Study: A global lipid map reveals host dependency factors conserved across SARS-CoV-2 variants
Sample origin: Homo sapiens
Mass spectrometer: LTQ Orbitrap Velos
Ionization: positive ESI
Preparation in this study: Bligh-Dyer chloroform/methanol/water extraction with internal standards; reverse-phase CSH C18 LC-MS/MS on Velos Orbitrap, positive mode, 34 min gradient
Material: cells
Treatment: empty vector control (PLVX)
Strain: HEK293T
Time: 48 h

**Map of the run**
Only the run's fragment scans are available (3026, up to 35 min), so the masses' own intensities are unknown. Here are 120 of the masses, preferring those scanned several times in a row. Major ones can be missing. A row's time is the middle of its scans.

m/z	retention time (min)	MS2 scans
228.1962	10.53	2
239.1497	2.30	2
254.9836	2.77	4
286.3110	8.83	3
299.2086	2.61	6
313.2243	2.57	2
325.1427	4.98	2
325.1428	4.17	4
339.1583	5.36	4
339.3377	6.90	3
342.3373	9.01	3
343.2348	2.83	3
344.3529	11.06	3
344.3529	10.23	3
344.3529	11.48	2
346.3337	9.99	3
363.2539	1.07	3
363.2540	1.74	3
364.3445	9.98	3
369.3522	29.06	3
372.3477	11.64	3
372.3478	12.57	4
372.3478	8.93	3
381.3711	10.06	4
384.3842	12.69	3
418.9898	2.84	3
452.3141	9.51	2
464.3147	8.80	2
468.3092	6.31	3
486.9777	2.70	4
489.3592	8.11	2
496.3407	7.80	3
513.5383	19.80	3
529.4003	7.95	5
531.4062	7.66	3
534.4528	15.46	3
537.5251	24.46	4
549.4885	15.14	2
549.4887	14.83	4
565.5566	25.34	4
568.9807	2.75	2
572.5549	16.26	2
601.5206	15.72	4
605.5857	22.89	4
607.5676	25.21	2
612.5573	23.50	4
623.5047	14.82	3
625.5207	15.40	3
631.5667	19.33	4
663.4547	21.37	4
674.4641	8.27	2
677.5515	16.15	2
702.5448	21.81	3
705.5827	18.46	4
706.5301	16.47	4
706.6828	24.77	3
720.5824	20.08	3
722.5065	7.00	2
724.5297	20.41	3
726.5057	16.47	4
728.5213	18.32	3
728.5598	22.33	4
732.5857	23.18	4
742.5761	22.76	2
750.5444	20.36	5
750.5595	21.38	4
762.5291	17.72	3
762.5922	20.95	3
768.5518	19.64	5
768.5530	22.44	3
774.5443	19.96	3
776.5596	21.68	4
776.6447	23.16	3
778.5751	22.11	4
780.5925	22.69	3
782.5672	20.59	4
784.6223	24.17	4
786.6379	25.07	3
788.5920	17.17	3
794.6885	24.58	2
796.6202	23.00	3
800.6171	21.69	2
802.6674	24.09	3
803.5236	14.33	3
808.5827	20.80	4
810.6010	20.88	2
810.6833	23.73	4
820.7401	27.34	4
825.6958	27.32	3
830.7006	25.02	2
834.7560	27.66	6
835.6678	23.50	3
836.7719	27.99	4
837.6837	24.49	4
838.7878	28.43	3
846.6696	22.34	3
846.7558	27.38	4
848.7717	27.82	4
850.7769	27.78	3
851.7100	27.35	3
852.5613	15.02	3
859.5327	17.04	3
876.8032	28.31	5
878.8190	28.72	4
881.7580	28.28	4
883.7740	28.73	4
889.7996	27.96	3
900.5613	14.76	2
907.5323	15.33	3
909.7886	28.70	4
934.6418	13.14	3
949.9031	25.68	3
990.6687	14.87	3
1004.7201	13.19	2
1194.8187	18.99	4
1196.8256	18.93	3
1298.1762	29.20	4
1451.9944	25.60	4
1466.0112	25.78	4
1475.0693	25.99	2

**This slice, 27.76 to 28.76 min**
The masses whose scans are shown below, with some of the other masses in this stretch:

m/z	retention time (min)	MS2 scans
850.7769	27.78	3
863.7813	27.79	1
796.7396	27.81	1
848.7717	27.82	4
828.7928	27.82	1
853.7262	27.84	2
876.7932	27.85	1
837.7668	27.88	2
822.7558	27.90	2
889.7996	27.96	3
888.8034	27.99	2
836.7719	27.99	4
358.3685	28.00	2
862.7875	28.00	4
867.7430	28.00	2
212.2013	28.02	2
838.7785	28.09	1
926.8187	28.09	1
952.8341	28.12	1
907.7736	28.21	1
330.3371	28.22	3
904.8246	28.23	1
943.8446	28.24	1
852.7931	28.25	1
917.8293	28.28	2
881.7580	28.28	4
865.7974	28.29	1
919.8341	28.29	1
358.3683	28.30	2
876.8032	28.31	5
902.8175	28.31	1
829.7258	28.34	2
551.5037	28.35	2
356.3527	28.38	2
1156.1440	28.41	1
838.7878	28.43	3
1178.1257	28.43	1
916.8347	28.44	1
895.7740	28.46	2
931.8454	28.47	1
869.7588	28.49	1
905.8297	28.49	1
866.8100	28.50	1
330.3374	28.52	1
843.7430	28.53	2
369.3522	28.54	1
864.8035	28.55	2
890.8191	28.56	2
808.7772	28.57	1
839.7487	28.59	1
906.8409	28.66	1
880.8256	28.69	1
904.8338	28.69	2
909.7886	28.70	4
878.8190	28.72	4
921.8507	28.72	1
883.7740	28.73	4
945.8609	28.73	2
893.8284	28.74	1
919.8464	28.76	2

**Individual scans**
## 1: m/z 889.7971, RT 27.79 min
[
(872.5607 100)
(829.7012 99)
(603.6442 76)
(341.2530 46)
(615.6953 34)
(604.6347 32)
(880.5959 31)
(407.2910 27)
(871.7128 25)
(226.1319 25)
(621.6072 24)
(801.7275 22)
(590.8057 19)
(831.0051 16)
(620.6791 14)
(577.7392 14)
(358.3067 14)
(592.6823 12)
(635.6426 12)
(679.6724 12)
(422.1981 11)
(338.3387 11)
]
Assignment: Best ion formula, uncertain: C55H105N2O6+. This ion alone may not settle the call.

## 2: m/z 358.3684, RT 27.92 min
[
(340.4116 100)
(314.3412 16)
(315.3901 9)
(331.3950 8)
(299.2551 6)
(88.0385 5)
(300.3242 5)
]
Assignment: Best ion formula, uncertain: C22H48NO2+.

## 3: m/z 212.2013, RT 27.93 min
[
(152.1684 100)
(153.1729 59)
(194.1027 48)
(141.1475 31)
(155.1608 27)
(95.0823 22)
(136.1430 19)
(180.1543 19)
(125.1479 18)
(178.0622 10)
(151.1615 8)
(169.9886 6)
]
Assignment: Best ion formula, uncertain: C13H26NO+. A better scan would help confirm this. Some main peaks are unassigned, so the spectrum may be mixed.

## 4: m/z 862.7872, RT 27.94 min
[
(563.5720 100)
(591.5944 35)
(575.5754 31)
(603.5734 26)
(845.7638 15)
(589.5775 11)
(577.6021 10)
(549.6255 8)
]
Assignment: Best ion formula, uncertain: C54H104NO6+.

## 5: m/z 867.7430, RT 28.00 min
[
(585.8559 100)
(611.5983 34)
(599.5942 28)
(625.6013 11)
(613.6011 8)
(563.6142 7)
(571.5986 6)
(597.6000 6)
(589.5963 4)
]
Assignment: The ion is C54H100NaO6+. A better scan would help confirm this.

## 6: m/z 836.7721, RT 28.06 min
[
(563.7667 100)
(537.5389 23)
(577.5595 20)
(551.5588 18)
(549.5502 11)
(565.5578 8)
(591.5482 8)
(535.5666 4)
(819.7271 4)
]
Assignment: Best ion formula, uncertain: C52H102NO6+. A better scan would help confirm this.

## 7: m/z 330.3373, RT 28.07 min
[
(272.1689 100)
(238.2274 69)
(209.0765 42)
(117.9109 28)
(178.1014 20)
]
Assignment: Best ion formula, uncertain: C20H44NO2+. Some main peaks are unassigned, so the spectrum may be mixed.

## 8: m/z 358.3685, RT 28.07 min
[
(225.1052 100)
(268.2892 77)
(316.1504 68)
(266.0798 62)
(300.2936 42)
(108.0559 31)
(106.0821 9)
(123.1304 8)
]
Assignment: Best ion formula, uncertain: C22H48NO2+.

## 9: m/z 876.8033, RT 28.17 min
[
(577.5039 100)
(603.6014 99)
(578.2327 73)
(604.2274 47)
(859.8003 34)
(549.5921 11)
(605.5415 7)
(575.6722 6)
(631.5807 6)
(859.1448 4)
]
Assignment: Best ion formula, uncertain: C55H106NO6+.

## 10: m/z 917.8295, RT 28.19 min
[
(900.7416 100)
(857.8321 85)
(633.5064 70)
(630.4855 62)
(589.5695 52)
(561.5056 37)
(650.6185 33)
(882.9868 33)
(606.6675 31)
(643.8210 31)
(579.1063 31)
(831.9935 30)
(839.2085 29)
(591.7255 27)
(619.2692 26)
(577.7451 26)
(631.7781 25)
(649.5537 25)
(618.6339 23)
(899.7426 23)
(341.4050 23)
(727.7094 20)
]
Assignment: Best ion formula, uncertain: C57H109N2O6+. This ion alone may not settle the call.

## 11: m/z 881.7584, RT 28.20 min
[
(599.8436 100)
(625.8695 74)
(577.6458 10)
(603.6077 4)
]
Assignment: The ion is C55H102NaO6+. A better scan would help confirm this. Some main peaks are unassigned, so the spectrum may be mixed.

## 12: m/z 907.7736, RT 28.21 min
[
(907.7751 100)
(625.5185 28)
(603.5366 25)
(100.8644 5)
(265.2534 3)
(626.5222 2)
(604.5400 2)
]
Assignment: C57H104O6, [M+Na]+: TG 54:3 or an isomer (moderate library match).
Peaks: m/z 907.7751 C57H104NaO6+ (precursor); m/z 625.5185 C39H70NaO4+; m/z 603.5366 C39H71O4+; m/z 265.2534 C18H33O+

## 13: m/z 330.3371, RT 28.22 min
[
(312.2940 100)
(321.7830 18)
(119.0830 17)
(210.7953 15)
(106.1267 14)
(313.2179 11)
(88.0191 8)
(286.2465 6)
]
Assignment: Best ion formula, uncertain: C20H44NO2+. Some main peaks are unassigned, so the spectrum may be mixed.

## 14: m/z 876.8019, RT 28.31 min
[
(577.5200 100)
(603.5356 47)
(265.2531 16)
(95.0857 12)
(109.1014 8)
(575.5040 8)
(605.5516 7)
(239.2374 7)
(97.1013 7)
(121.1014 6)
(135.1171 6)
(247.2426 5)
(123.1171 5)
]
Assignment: triacylglycerol; TG 52:2; C55H102O6; [M+NH4]+.
Peaks: m/z 605.5516 C39H73O4+; m/z 603.5356 C39H71O4+; m/z 577.5200 C37H69O4+; m/z 575.5040 C37H67O4+; m/z 265.2531 C18H33O+; m/z 247.2426 C18H31+; m/z 239.2374 C16H31O+; m/z 135.1171 C10H15+; m/z 123.1171 C9H15+; m/z 121.1014 C9H13+; m/z 109.1014 C8H13+; m/z 97.1013 C7H13+; m/z 95.0857 C7H11+

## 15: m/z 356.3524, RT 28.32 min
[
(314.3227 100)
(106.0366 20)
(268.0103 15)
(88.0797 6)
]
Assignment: Best ion formula, uncertain: C22H46NO2+. Some main peaks are unassigned, so the spectrum may be mixed.

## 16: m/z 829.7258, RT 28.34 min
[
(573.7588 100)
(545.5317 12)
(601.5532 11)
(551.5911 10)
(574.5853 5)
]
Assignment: The ion is C51H98NaO6+. A better scan would help confirm this. Some main peaks are unassigned, so the spectrum may be mixed.

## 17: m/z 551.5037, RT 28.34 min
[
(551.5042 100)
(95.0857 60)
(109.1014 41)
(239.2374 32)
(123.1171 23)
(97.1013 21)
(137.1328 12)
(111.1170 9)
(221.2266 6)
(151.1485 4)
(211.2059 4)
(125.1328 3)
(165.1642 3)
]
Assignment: The ion is C35H67O4+. Confidence 1.00.
Peaks: m/z 551.5042 C35H67O4+ (precursor); m/z 239.2374 C16H31O+; m/z 221.2266 C16H29+; m/z 211.2059 C14H27O+; m/z 165.1642 C12H21+; m/z 151.1485 C11H19+; m/z 137.1328 C10H17+; m/z 125.1328 C9H17+; m/z 123.1171 C9H15+; m/z 111.1170 C8H15+; m/z 109.1014 C8H13+; m/z 97.1013 C7H13+; m/z 95.0857 C7H11+

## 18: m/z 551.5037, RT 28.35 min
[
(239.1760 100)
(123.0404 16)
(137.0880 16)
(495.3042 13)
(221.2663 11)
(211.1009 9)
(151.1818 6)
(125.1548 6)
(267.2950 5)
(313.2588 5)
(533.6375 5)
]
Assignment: The ion is C35H67O4+. A better scan would help confirm this.

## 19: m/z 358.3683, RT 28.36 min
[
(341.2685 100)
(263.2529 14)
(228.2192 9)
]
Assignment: Best ion formula, uncertain: C22H48NO2+.

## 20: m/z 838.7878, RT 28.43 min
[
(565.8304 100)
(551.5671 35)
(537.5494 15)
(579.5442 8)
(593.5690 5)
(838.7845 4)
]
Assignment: Best ion formula, uncertain: C52H104NO6+. Some main peaks are unassigned, so the spectrum may be mixed.

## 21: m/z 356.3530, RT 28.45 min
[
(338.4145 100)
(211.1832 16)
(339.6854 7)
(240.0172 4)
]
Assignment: Best ion formula, uncertain: C22H46NO2+. Some main peaks are unassigned, so the spectrum may be mixed.

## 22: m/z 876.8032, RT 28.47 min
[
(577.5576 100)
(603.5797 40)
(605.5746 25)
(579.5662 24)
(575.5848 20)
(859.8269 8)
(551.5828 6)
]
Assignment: Best ion formula, uncertain: C55H106NO6+. Confidence 0.50.
Peaks: m/z 577.5576 C38H73O3+

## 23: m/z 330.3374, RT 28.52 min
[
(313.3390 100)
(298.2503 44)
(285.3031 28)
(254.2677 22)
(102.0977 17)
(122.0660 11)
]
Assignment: Best ion formula, uncertain: C20H44NO2+. A better scan would help confirm this. Some main peaks are unassigned, so the spectrum may be mixed.

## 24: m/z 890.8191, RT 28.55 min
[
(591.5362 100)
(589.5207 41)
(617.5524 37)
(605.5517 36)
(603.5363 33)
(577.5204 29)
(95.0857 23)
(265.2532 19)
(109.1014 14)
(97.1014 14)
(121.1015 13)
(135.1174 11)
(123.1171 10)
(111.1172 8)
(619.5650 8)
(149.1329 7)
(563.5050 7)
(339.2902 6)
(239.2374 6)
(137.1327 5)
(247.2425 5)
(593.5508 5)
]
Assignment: Level 3: TG 53:2 | C56H104O6 | [M+NH4]+.
Peaks: m/z 617.5524 C40H73O4+; m/z 605.5517 C39H73O4+; m/z 603.5363 C39H71O4+; m/z 593.5508 C38H73O4+; m/z 591.5362 C38H71O4+; m/z 589.5207 C38H69O4+; m/z 577.5204 C37H69O4+; m/z 563.5050 C36H67O4+; m/z 339.2902 C21H39O3+; m/z 265.2532 C18H33O+; m/z 247.2425 C18H31+; m/z 239.2374 C16H31O+; m/z 149.1329 C11H17+; m/z 137.1327 C10H17+; m/z 135.1174 C10H15+; m/z 123.1171 C9H15+; m/z 121.1015 C9H13+; m/z 111.1172 C8H15+; m/z 109.1014 C8H13+; m/z 97.1014 C7H13+; m/z 95.0857 C7H11+

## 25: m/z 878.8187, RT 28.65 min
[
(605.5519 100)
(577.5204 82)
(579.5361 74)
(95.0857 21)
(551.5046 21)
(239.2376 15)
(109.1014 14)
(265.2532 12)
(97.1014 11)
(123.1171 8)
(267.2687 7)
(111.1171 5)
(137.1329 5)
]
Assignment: [M+NH4]+ of TG 52:1, C55H104O6 (rule-based lipid annotation).
Peaks: m/z 605.5519 C39H73O4+; m/z 579.5361 C37H71O4+; m/z 577.5204 C37H69O4+; m/z 551.5046 C35H67O4+; m/z 267.2687 C18H35O+; m/z 265.2532 C18H33O+; m/z 239.2376 C16H31O+; m/z 137.1329 C10H17+; m/z 123.1171 C9H15+; m/z 111.1171 C8H15+; m/z 109.1014 C8H13+; m/z 97.1014 C7H13+; m/z 95.0857 C7H11+

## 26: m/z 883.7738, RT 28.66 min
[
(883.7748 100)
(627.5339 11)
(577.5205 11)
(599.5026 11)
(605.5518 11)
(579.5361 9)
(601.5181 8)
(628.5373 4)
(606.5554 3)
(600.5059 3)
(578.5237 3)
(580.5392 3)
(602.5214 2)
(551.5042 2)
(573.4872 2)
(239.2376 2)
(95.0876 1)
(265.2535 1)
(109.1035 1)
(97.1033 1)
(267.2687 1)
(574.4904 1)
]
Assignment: Appears at about the same time as scan 25, and together they fit one molecule, C55H104O6, as [M+NH4]+ there and [M+Na]+ here. So this ion is probably C55H104NaO6+.
Peaks: m/z 883.7748 C55H104NaO6+ (precursor); m/z 627.5339 C39H72NaO4+; m/z 605.5518 C39H73O4+; m/z 601.5181 C37H70NaO4+; m/z 599.5026 C37H68NaO4+; m/z 579.5361 C37H71O4+; m/z 577.5205 C37H69O4+; m/z 573.4872 C35H66NaO4+; m/z 551.5042 C35H67O4+; m/z 267.2687 C18H35O+; m/z 265.2535 C18H33O+; m/z 239.2376 C16H31O+

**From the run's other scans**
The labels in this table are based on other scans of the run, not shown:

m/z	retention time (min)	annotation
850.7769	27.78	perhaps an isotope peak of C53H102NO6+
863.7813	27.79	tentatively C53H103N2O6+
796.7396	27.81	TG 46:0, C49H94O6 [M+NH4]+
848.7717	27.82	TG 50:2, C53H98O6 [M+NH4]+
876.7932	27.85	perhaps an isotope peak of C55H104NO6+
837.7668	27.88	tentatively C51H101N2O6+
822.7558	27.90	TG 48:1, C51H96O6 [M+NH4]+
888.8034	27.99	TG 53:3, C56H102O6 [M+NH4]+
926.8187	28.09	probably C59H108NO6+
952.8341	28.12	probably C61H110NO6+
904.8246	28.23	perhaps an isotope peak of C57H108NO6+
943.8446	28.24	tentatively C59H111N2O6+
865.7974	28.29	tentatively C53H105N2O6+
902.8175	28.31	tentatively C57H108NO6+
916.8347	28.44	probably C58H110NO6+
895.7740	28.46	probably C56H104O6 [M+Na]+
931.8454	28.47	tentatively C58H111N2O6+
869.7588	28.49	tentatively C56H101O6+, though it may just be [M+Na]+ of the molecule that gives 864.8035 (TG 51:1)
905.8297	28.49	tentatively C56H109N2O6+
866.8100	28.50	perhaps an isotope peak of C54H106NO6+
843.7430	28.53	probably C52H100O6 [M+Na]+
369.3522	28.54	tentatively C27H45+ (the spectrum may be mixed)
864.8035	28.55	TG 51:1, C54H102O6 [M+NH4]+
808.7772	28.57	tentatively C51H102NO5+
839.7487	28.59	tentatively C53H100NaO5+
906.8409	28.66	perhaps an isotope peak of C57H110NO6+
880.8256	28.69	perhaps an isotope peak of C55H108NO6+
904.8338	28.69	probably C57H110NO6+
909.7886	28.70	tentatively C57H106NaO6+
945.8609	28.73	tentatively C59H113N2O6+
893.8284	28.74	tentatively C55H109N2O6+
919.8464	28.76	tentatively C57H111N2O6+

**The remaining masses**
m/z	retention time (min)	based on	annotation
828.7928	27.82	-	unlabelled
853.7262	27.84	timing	probably [M+Na]+ of the molecule that gives 848.7717 (TG 50:2)
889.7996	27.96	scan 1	tentatively C55H105N2O6+
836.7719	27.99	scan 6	tentatively C52H102NO6+
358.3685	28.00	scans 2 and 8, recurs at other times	tentatively C22H48NO2+ (perhaps background, or a peak's tail)
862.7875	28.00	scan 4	tentatively C54H104NO6+
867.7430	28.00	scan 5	probably C54H100NaO6+
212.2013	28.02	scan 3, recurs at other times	tentatively C13H26NO+ (the spectrum may be mixed) (perhaps background, or a peak's tail)
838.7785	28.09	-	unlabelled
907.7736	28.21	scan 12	tentatively TG 54:3 or an isomer, C57H104O6 [M+Na]+
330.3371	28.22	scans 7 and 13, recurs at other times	tentatively C20H44NO2+ (the spectrum may be mixed) (perhaps background, or a peak's tail)
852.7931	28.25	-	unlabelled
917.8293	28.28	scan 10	tentatively C57H109N2O6+
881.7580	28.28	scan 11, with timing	probably [M+Na]+ of the molecule that gives 876.8032 (TG 52:2)
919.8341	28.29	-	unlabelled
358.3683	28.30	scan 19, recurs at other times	tentatively C22H48NO2+ (perhaps background, or a peak's tail)
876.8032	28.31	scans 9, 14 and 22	TG 52:2, C55H102O6 [M+NH4]+
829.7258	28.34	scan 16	probably C51H98NaO6+ (the spectrum may be mixed)
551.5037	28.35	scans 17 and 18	C35H67O4+
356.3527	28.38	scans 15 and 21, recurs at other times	tentatively C22H46NO2+ (the spectrum may be mixed) (perhaps background, or a peak's tail)
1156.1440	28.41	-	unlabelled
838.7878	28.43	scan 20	tentatively C52H104NO6+ (the spectrum may be mixed)
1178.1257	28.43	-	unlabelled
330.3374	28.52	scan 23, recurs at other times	tentatively C20H44NO2+ (the spectrum may be mixed) (perhaps background, or a peak's tail)
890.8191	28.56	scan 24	TG 53:2, C56H104O6 [M+NH4]+
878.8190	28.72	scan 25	TG 52:1, C55H104O6 [M+NH4]+
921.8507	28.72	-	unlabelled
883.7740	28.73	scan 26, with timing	probably [M+Na]+ of the molecule that gives 878.8190 (TG 52:1)

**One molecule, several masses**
- At 27.82 min, 2 masses probably come from one molecule, TG 50:2 (C53H98O6): 848.7717 [M+NH4]+ and 853.7262 [M+Na]+.
- At 28.31 min, 2 masses probably come from one molecule, TG 52:2 (C55H102O6): 876.8032 [M+NH4]+ and 881.7580 [M+Na]+.
- At 28.72 min, 2 masses probably come from one molecule, TG 52:1 (C55H104O6): 878.8190 [M+NH4]+ and 883.7740 [M+Na]+.